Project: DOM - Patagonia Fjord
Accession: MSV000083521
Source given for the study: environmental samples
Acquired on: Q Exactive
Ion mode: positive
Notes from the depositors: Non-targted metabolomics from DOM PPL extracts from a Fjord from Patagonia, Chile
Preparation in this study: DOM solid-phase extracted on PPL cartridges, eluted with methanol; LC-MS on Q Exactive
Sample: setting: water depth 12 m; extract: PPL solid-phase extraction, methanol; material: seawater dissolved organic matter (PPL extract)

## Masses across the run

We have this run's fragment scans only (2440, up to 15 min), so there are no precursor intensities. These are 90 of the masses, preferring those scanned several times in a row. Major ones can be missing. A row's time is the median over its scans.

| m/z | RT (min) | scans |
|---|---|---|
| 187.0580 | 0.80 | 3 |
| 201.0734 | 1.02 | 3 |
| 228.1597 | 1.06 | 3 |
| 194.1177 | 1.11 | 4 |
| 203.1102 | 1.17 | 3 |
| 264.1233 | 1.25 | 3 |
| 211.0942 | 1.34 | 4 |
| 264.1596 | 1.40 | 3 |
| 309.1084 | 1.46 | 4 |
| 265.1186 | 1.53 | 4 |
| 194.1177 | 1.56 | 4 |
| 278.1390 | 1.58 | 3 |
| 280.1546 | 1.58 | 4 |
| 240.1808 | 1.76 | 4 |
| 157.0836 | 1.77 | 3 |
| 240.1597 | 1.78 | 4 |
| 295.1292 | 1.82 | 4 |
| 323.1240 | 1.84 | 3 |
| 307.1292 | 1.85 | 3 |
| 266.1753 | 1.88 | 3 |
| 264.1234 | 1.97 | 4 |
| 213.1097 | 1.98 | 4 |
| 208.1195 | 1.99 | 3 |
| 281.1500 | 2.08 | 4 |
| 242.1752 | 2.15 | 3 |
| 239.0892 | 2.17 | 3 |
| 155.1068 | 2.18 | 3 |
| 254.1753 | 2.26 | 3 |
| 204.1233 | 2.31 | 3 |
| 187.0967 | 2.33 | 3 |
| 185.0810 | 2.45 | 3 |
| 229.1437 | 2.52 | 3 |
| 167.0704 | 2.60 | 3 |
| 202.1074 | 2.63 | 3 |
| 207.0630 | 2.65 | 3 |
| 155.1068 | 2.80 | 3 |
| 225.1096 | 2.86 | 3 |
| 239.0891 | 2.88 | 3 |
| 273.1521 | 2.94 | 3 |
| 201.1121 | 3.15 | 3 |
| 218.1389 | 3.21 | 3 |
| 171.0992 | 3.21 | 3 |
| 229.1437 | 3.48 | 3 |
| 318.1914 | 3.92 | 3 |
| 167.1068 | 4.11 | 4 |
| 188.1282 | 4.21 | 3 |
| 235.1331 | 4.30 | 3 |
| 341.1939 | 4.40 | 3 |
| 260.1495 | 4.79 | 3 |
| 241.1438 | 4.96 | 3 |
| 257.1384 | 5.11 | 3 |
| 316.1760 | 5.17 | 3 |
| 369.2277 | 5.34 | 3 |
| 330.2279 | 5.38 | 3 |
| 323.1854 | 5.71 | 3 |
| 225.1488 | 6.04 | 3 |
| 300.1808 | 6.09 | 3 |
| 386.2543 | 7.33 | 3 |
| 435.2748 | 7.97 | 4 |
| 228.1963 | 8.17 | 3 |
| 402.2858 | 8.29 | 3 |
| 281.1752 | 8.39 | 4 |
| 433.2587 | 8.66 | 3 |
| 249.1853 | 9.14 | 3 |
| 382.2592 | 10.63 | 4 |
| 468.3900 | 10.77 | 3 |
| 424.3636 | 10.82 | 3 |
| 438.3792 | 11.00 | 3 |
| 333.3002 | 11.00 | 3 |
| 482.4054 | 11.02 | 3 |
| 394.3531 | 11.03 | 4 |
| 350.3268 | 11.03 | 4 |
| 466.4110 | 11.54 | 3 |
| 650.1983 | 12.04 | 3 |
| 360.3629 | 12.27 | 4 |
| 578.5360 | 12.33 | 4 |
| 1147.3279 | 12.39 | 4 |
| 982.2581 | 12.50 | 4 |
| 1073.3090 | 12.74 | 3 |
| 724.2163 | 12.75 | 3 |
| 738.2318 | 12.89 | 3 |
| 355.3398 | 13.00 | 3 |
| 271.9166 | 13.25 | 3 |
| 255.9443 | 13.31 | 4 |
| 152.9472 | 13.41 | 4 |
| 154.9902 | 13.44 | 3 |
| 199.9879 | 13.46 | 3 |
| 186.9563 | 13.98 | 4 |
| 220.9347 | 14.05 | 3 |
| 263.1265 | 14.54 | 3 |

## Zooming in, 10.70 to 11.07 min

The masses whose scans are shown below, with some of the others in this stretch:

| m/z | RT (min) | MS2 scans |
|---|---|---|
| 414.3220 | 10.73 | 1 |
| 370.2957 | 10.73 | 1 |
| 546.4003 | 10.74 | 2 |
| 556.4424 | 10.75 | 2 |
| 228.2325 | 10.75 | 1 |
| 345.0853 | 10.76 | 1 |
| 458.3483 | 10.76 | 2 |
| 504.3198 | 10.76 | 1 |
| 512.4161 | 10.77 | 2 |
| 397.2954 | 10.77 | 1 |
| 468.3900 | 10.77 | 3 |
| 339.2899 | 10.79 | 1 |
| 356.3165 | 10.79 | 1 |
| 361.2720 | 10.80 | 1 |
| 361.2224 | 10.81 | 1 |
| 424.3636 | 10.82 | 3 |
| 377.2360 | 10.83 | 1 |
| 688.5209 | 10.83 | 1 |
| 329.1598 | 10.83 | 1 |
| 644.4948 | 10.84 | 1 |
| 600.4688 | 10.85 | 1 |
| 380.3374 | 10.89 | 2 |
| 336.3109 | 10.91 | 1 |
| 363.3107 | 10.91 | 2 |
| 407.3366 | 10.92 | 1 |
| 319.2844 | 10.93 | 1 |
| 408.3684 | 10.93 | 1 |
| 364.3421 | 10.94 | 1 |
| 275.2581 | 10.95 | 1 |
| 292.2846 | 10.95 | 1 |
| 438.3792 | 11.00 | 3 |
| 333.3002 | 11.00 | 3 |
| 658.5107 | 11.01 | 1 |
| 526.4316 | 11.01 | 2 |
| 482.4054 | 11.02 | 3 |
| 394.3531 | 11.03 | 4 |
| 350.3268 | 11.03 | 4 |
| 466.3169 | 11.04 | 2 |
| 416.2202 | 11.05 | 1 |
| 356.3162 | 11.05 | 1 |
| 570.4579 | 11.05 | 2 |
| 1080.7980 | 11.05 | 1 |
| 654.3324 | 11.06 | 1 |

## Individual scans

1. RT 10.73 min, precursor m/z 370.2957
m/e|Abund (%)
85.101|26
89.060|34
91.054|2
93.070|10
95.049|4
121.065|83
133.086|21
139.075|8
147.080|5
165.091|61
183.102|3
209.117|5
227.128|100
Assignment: Ion C21H40NO4+, likely [M+NH4]+ of C21H36O4; structure open. Estimated probability 0.99.
Assigned peaks: 85.101 C6H13+ | 93.070 C7H9+ | 121.065 C8H9O+ | 139.075 C8H11O2+ | 147.080 C10H11O+ | 165.091 C10H13O2+ | 227.128 C12H19O4+
Possible structures for C21H36O4 [M+NH4]+ (probability): CCCCCCC(C)(C)c1ccc(OCCOCCOCCO)cc1: 0.29 | something else: 0.71

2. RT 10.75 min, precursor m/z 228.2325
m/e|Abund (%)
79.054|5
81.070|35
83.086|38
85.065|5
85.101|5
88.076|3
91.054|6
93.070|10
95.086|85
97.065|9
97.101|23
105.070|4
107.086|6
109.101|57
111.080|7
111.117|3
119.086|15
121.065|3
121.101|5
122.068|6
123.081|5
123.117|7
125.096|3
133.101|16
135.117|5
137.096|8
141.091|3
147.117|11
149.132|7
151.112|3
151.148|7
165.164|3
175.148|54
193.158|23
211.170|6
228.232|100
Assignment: The ion is C14H30NO+. Estimated probability 0.97.
Assigned peaks: 79.054 C6H7+ | 81.070 C6H9+ | 83.086 C6H11+ | 85.065 C5H9O+ | 85.101 C6H13+ | 93.070 C7H9+ | 95.086 C7H11+ | 97.065 C6H9O+ | 97.101 C7H13+ | 107.086 C8H11+ | 109.101 C8H13+ | 111.080 C7H11O+ | 123.117 C9H15+ | 151.148 C11H19+ | 228.232 C14H30NO+ (precursor)

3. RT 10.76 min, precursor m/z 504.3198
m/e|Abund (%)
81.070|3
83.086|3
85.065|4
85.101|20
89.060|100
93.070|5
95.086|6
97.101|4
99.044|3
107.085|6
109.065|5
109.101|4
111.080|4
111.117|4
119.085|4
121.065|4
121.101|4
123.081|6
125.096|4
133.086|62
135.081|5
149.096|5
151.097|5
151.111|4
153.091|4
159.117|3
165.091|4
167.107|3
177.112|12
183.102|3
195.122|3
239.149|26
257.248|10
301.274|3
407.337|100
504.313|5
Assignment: [M+NH4]+ of C22H46O9S; probably C12-alkyl-5-ethoxy-sulfate, CCCCCCCCCCCCOCCOCCOCCOCCOCCOS(=O)(=O)O or a near isomer. Estimated probability 0.72. Class: Organic sulfuric acids and derivatives.
Assigned peaks: 85.065 C5H9O+ | 85.101 C6H13+ | 89.060 C4H9O2+ | 93.070 C7H9+ | 95.086 C7H11+ | 97.101 C7H13+ | 107.085 C8H11+ | 109.065 C7H9O+ | 109.101 C8H13+ | 125.096 C8H13O+ | 151.097 C6H15O4+ | 151.111 C10H15O+ | 165.091 C10H13O2+ | 177.112 C8H17O4+ | 239.149 C10H23O6+ | 257.248 C16H33O2+ | 407.337 C22H47O6+ (loss of H3NO3S)

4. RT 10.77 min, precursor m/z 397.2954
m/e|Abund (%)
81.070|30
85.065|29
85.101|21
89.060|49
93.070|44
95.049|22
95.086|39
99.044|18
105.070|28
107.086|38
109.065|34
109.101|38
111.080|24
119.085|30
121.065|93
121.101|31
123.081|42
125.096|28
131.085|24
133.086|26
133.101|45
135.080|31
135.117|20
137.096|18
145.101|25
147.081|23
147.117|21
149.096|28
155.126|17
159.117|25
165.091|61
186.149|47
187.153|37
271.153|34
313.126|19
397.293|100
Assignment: Tentatively nonoxynol 4, CCCCCCCCCc1ccc(OCCOCCOCCOCCO)cc1 or a related isomer (C23H40O5, [M+H]+). Estimated probability 0.51.
Assigned peaks: 81.070 C6H9+ | 85.065 C5H9O+ | 85.101 C6H13+ | 93.070 C7H9+ | 95.049 C6H7O+ | 95.086 C7H11+ | 99.044 C5H7O2+ | 105.070 C8H9+ | 107.086 C8H11+ | 109.065 C7H9O+ | 109.101 C8H13+ | 111.080 C7H11O+ | 119.085 C9H11+ | 121.065 C8H9O+ | 125.096 C8H13O+ | 131.085 C10H11+ | 135.117 C10H15+ | 137.096 C9H13O+ | 147.081 C10H11O+ | 147.117 C11H15+ | 159.117 C12H15+ | 165.091 C10H13O2+ | 397.293 C23H41O5+ (precursor)
Possible structures for C23H40O5 [M+H]+ (probability): nonoxynol 4, CCCCCCCCCc1ccc(OCCOCCOCCOCCO)cc1: 0.42 | something else: 0.58

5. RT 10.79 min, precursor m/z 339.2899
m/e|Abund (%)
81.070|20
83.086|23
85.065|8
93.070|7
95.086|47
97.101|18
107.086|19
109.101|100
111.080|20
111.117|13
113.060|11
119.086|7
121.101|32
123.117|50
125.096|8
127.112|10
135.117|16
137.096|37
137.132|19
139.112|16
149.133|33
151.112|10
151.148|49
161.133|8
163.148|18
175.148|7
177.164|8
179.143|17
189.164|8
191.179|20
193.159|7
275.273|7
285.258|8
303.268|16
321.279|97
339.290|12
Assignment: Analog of FA 18:2; mass difference +58.0419, +C3H6O. So [M+H]+ of C21H38O3. Treat the relationship as a lead only.
Assigned peaks: 81.070 C6H9+ | 83.086 C6H11+ | 93.070 C7H9+ | 95.086 C7H11+ | 97.101 C7H13+ | 107.086 C8H11+ | 109.101 C8H13+ | 111.080 C7H11O+ | 111.117 C8H15+ | 119.086 C9H11+ | 123.117 C9H15+ | 125.096 C8H13O+ | 135.117 C10H15+ | 137.096 C9H13O+ | 137.132 C10H17+ | 139.112 C9H15O+ | 149.133 C11H17+ | 151.112 C10H15O+ | 151.148 C11H19+ | 161.133 C12H17+ | 163.148 C12H19+ | 175.148 C13H19+ | 179.143 C12H19O+ | 193.159 C13H21O+ | 303.268 C21H35O+ (loss of 2 H2O) | 321.279 C21H37O2+ (loss of H2O) | 339.290 C21H39O3+ (precursor)

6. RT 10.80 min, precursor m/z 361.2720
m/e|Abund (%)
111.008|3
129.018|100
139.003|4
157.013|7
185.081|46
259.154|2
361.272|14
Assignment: Elutes with scan 5, and together they fit one molecule, C21H38O3, as [M+H]+ there and [M+Na]+ here. So this ion is probably C21H38NaO3+.

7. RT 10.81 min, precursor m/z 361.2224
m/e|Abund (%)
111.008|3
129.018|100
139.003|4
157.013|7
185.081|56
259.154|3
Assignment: C18H32O7, seen as [M+H]+. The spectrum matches Tributyl citrate, CCCCOC(=O)CC(O)(CC(=O)OCCCC)C(=O)OCCCC (MSI level 2).
Assigned peaks: 111.008 C5H3O3+ | 129.018 C5H5O4+ | 157.013 C6H5O5+ | 185.081 C9H13O4+

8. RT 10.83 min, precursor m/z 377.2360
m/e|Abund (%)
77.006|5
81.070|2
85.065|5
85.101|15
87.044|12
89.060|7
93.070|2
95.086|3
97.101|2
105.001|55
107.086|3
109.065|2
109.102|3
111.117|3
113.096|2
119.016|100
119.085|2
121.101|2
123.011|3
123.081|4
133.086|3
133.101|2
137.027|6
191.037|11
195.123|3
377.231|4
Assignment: Ion C19H37O5S+, likely [M+H]+ of C19H36O5S; structure open. Estimated probability 0.90.
Assigned peaks: 77.006 C2H5OS+ | 85.065 C5H9O+ | 85.101 C6H13+ | 87.044 C4H7O2+ | 105.001 C3H5O2S+ | 119.016 C4H7O2S+ | 137.027 C4H9O3S+ | 191.037 C7H11O4S+

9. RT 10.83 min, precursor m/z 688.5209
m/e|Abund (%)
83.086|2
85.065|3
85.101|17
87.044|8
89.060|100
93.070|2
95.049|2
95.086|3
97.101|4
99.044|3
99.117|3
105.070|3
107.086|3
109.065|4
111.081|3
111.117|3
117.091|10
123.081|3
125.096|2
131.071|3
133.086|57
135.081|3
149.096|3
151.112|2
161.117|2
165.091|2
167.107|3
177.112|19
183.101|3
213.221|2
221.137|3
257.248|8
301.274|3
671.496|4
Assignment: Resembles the [M+NH4]+ spectrum of Polidocanol (CCCCCCCCCCCCOCCOCCOCCOCCOCCOCCOCCOCCOCCO, m/z 600.4681); the precursor differs by +C4H8O2. That gives C34H70O12 ([M+NH4]+). The link is tentative.
Assigned peaks: 83.086 C6H11+ | 85.101 C6H13+ | 87.044 C4H7O2+ | 89.060 C4H9O2+ | 97.101 C7H13+ | 99.117 C7H15+ | 111.117 C8H15+ | 117.091 C6H13O2+ | 131.071 C6H11O3+ | 161.117 C8H17O3+ | 177.112 C8H17O4+ | 213.221 C14H29O+ | 257.248 C16H33O2+ | 301.274 C18H37O3+ | 671.496 C34H71O12+ (loss of NH3)

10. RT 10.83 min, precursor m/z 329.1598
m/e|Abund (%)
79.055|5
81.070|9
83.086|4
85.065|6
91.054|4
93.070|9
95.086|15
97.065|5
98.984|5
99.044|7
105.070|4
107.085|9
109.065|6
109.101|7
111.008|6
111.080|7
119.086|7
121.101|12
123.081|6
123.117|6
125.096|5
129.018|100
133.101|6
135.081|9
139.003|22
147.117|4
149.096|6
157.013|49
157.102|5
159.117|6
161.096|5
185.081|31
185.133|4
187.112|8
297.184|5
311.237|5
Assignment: The ion is C16H25O7+. Estimated probability 0.97.
Assigned peaks: 79.055 C6H7+ | 81.070 C6H9+ | 83.086 C6H11+ | 85.065 C5H9O+ | 91.054 C7H7+ | 93.070 C7H9+ | 95.086 C7H11+ | 97.065 C6H9O+ | 99.044 C5H7O2+ | 105.070 C8H9+ | 107.085 C8H11+ | 109.065 C7H9O+ | 109.101 C8H13+ | 111.008 C5H3O3+ | 111.080 C7H11O+ | 119.086 C9H11+ | 123.117 C9H15+ | 125.096 C8H13O+ | 129.018 C5H5O4+ | 147.117 C11H15+ | 157.013 C6H5O5+ | 157.102 C12H13+ | 159.117 C12H15+ | 161.096 C11H13O+ | 185.081 C9H13O4+ | 185.133 C14H17+ | 187.112 C13H15O+

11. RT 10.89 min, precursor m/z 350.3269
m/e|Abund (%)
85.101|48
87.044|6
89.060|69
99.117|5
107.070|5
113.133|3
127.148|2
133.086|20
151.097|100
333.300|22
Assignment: Tentatively 2-[2-(2-tridecoxyethoxy)ethoxy]ethanol, CCCCCCCCCCCCCOCCOCCOCCO or a related isomer (C19H40O4, [M+NH4]+). Estimated probability 0.57.
Assigned peaks: 85.101 C6H13+ | 87.044 C4H7O2+ | 99.117 C7H15+ | 107.070 C4H11O3+ | 151.097 C6H15O4+ | 333.300 C19H41O4+ (loss of NH3)

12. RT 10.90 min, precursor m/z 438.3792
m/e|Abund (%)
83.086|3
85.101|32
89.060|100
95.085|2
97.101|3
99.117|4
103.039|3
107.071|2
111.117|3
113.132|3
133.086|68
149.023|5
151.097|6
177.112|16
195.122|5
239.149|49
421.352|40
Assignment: Ion C23H52NO6+, likely [M+NH4]+ of C23H48O6; structure open. Estimated probability 0.98.
Assigned peaks: 85.101 C6H13+ | 151.097 C6H15O4+ | 195.122 C8H19O5+ | 239.149 C10H23O6+ | 421.352 C23H49O6+ (loss of NH3)

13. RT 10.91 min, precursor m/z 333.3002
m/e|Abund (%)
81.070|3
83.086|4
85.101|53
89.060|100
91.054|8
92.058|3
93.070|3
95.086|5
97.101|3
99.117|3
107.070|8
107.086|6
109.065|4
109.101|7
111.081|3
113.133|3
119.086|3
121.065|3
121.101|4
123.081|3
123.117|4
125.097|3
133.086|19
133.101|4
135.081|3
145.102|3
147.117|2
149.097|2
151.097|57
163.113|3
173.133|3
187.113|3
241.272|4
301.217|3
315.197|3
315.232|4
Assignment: Comes out with scan 11, and the two masses fit one molecule, C19H40O4, as [M+NH4]+ there and [M+H]+ here. The ion is then C19H41O4+.
Assigned peaks: 85.101 C6H13+ | 91.054 C7H7+ | 95.086 C7H11+ | 107.070 C4H11O3+ | 107.086 C8H11+ | 109.101 C8H13+ | 151.097 C6H15O4+

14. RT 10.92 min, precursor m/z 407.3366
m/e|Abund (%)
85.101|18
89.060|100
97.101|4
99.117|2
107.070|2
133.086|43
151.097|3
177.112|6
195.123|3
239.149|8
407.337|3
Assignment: Level 2: Laureth-5 | C22H46O6 | [M+H]+ | CCCCCCCCCCCCOCCOCCOCCOCCOCCO Chain isomers are possible.
Assigned peaks: 85.101 C6H13+ | 97.101 C7H13+ | 99.117 C7H15+ | 151.097 C6H15O4+ | 195.123 C8H19O5+ | 239.149 C10H23O6+ | 407.337 C22H47O6+ (precursor)

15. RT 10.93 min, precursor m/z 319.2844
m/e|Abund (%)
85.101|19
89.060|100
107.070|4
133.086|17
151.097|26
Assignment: [M+H]+ of Triethylene Glycol Monododecyl Ether (C18H38O4); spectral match. CCCCCCCCCCCCOCCOCCOCCO Chain isomers are possible.
Assigned peaks: 85.101 C6H13+ | 107.070 C4H11O3+ | 151.097 C6H15O4+

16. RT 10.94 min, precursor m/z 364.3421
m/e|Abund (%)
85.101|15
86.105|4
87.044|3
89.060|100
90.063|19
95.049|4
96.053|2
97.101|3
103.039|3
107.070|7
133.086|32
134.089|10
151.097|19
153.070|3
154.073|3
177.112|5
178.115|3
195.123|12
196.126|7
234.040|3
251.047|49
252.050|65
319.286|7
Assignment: Ion C20H46NO4+, likely [M+NH4]+ of C20H42O4; structure open. Estimated probability 0.89. Class: Organooxygen compounds.
Assigned peaks: 85.101 C6H13+ | 95.049 C6H7O+ | 107.070 C4H11O3+ | 151.097 C6H15O4+ | 319.286 C18H39O4+ (loss of C2H7N)
Possible structures for C20H42O4 [M+NH4]+ (probability): 2-[2-(2-tetradecoxyethoxy)ethoxy]ethanol, CCCCCCCCCCCCCCOCCOCCOCCO: 0.52 | something else: 0.48

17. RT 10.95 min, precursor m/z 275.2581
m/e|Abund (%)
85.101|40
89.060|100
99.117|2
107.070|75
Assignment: [M+H]+ of C16H34O3; probably 2-(2-dodecoxyethoxy)ethanol, CCCCCCCCCCCCOCCOCCO or a near isomer. Estimated probability 0.76. Class: Organooxygen compounds.
Assigned peaks: 85.101 C6H13+ | 107.070 C4H11O3+

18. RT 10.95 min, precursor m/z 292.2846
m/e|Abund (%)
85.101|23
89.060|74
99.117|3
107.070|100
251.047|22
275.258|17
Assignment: Appears at about the same time as scan 17, and together they fit one molecule, C16H34O3, as [M+H]+ there and [M+NH4]+ here. That would make the ion C16H38NO3+.
Assigned peaks: 85.101 C6H13+ | 107.070 C4H11O3+ | 275.258 C16H35O3+ (loss of NH3)
Possible structures for C16H34O3 [M+NH4]+ (probability): 2-(2-dodecoxyethoxy)ethanol, CCCCCCCCCCCCOCCOCCO: 0.53 | 2-[2-(10-methylundecoxy)ethoxy]ethanol, CC(C)CCCCCCCCCOCCOCCO: 0.04 | 2-[2-(9-methylundecoxy)ethoxy]ethanol, CCC(C)CCCCCCCCOCCOCCO: 0.03 | something else: 0.40

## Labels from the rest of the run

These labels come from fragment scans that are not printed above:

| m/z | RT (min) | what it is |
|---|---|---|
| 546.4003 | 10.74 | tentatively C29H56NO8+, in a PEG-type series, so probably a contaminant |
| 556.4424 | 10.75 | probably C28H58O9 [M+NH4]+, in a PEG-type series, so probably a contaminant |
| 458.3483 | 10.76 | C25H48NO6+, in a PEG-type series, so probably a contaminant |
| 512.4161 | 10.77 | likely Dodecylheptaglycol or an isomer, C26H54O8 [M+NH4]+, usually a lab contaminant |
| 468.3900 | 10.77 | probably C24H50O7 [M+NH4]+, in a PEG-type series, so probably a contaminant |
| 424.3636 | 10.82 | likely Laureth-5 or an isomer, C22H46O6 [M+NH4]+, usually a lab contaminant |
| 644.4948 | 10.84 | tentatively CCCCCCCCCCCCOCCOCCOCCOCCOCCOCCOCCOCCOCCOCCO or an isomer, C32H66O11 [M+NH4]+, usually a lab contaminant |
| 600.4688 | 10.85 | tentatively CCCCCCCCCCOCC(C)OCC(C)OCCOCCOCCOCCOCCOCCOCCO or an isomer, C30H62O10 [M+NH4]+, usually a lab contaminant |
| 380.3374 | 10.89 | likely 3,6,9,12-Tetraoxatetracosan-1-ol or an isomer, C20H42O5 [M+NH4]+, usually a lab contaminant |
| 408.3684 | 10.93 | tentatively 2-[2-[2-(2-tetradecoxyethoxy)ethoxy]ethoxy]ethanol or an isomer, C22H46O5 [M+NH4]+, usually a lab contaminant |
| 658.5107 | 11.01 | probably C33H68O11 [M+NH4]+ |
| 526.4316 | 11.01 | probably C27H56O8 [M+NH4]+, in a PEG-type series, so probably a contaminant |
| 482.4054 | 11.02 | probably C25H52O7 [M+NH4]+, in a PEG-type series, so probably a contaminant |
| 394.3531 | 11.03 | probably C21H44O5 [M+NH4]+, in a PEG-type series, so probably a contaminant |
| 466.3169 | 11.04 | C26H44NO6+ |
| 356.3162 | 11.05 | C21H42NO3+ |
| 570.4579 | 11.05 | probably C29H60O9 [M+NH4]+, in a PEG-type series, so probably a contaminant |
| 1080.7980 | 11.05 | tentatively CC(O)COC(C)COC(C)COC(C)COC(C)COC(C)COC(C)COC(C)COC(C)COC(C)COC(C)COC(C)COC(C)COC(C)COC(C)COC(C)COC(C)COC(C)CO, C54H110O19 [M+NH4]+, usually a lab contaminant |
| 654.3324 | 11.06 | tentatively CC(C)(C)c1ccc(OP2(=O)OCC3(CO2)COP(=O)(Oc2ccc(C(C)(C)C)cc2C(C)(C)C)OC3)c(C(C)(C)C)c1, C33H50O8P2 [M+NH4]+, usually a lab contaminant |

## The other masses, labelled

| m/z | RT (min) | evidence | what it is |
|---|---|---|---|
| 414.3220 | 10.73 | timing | probably [M+NH4]+ of the molecule that gives 397.2954 (tentatively nonoxynol 4 or an isomer), usually a lab contaminant |
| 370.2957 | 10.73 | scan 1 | probably C21H36O4 [M+NH4]+, in a PEG-type series, so probably a contaminant |
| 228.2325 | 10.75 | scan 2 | C14H30NO+ |
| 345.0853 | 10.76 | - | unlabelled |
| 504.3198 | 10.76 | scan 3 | likely C12-alkyl-5-ethoxy-sulfate or an isomer, C22H46O9S [M+NH4]+, usually a lab contaminant |
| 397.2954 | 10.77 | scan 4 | tentatively nonoxynol 4 or an isomer, C23H40O5 [M+H]+, usually a lab contaminant |
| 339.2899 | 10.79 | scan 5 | probably C21H38O3 [M+H]+ |
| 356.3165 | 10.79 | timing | probably [M+NH4]+ of the molecule that gives 339.2899 (C21H38O3) |
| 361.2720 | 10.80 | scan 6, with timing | probably [M+Na]+ of the molecule that gives 339.2899 (C21H38O3) |
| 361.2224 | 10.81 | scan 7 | putatively Tributyl citrate, C18H32O7 [M+H]+, usually a lab contaminant |
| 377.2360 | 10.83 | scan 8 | probably C19H36O5S [M+H]+ |
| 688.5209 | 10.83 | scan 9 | probably C34H70O12 [M+NH4]+, in a PEG-type series, so probably a contaminant |
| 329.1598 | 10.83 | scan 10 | C16H25O7+ |
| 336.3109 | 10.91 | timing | probably [M+NH4]+ of the molecule that gives 319.2844 (putatively Triethylene Glycol Monododecyl Ether or an isomer), usually a lab contaminant |
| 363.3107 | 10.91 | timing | probably [M+H]+ of the molecule that gives 380.3374 (likely 3,6,9,12-Tetraoxatetracosan-1-ol or an isomer), usually a lab contaminant |
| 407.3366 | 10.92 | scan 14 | putatively Laureth-5 or an isomer, C22H46O6 [M+H]+, usually a lab contaminant |
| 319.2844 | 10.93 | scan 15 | putatively Triethylene Glycol Monododecyl Ether or an isomer, C18H38O4 [M+H]+, usually a lab contaminant |
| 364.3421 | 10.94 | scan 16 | probably C20H42O4 [M+NH4]+, in a PEG-type series, so probably a contaminant |
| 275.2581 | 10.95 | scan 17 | likely 2-(2-dodecoxyethoxy)ethanol or an isomer, C16H34O3 [M+H]+, usually a lab contaminant |
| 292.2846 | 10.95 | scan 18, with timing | probably [M+NH4]+ of the molecule that gives 275.2581 (likely 2-(2-dodecoxyethoxy)ethanol or an isomer), usually a lab contaminant |
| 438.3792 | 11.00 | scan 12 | probably C23H48O6 [M+NH4]+, in a PEG-type series, so probably a contaminant |
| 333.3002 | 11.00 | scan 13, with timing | probably [M+H]+ of the molecule that gives 350.3268 (tentatively 2-[2-(2-tridecoxyethoxy)ethoxy]ethanol or an isomer), usually a lab contaminant |
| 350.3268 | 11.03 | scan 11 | tentatively 2-[2-(2-tridecoxyethoxy)ethoxy]ethanol or an isomer, C19H40O4 [M+NH4]+, usually a lab contaminant |
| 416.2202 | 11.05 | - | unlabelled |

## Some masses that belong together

- At 10.77 min, 2 masses probably come from one molecule, tentatively nonoxynol 4 or an isomer (C23H40O5), usually a lab contaminant: 397.2954 [M+H]+ and 414.3220 [M+NH4]+.
- At 10.79 min, 3 masses probably come from one molecule, C21H38O3: 339.2899 [M+H]+, 361.2720 [M+Na]+ and 356.3165 [M+NH4]+.
- At 10.89 min, 2 masses probably come from one molecule, likely 3,6,9,12-Tetraoxatetracosan-1-ol or an isomer (C20H42O5), usually a lab contaminant: 380.3374 [M+NH4]+ and 363.3107 [M+H]+.
- At 10.93 min, 2 masses probably come from one molecule, putatively Triethylene Glycol Monododecyl Ether or an isomer (C18H38O4), usually a lab contaminant: 319.2844 [M+H]+ and 336.3109 [M+NH4]+.
- At 10.95 min, 2 masses probably come from one molecule, likely 2-(2-dodecoxyethoxy)ethanol or an isomer (C16H34O3), usually a lab contaminant: 275.2581 [M+H]+ and 292.2846 [M+NH4]+.
- At 11.03 min, 2 masses probably come from one molecule, tentatively 2-[2-(2-tridecoxyethoxy)ethoxy]ethanol or an isomer (C19H40O4), usually a lab contaminant: 350.3268 [M+NH4]+ and 333.3002 [M+H]+.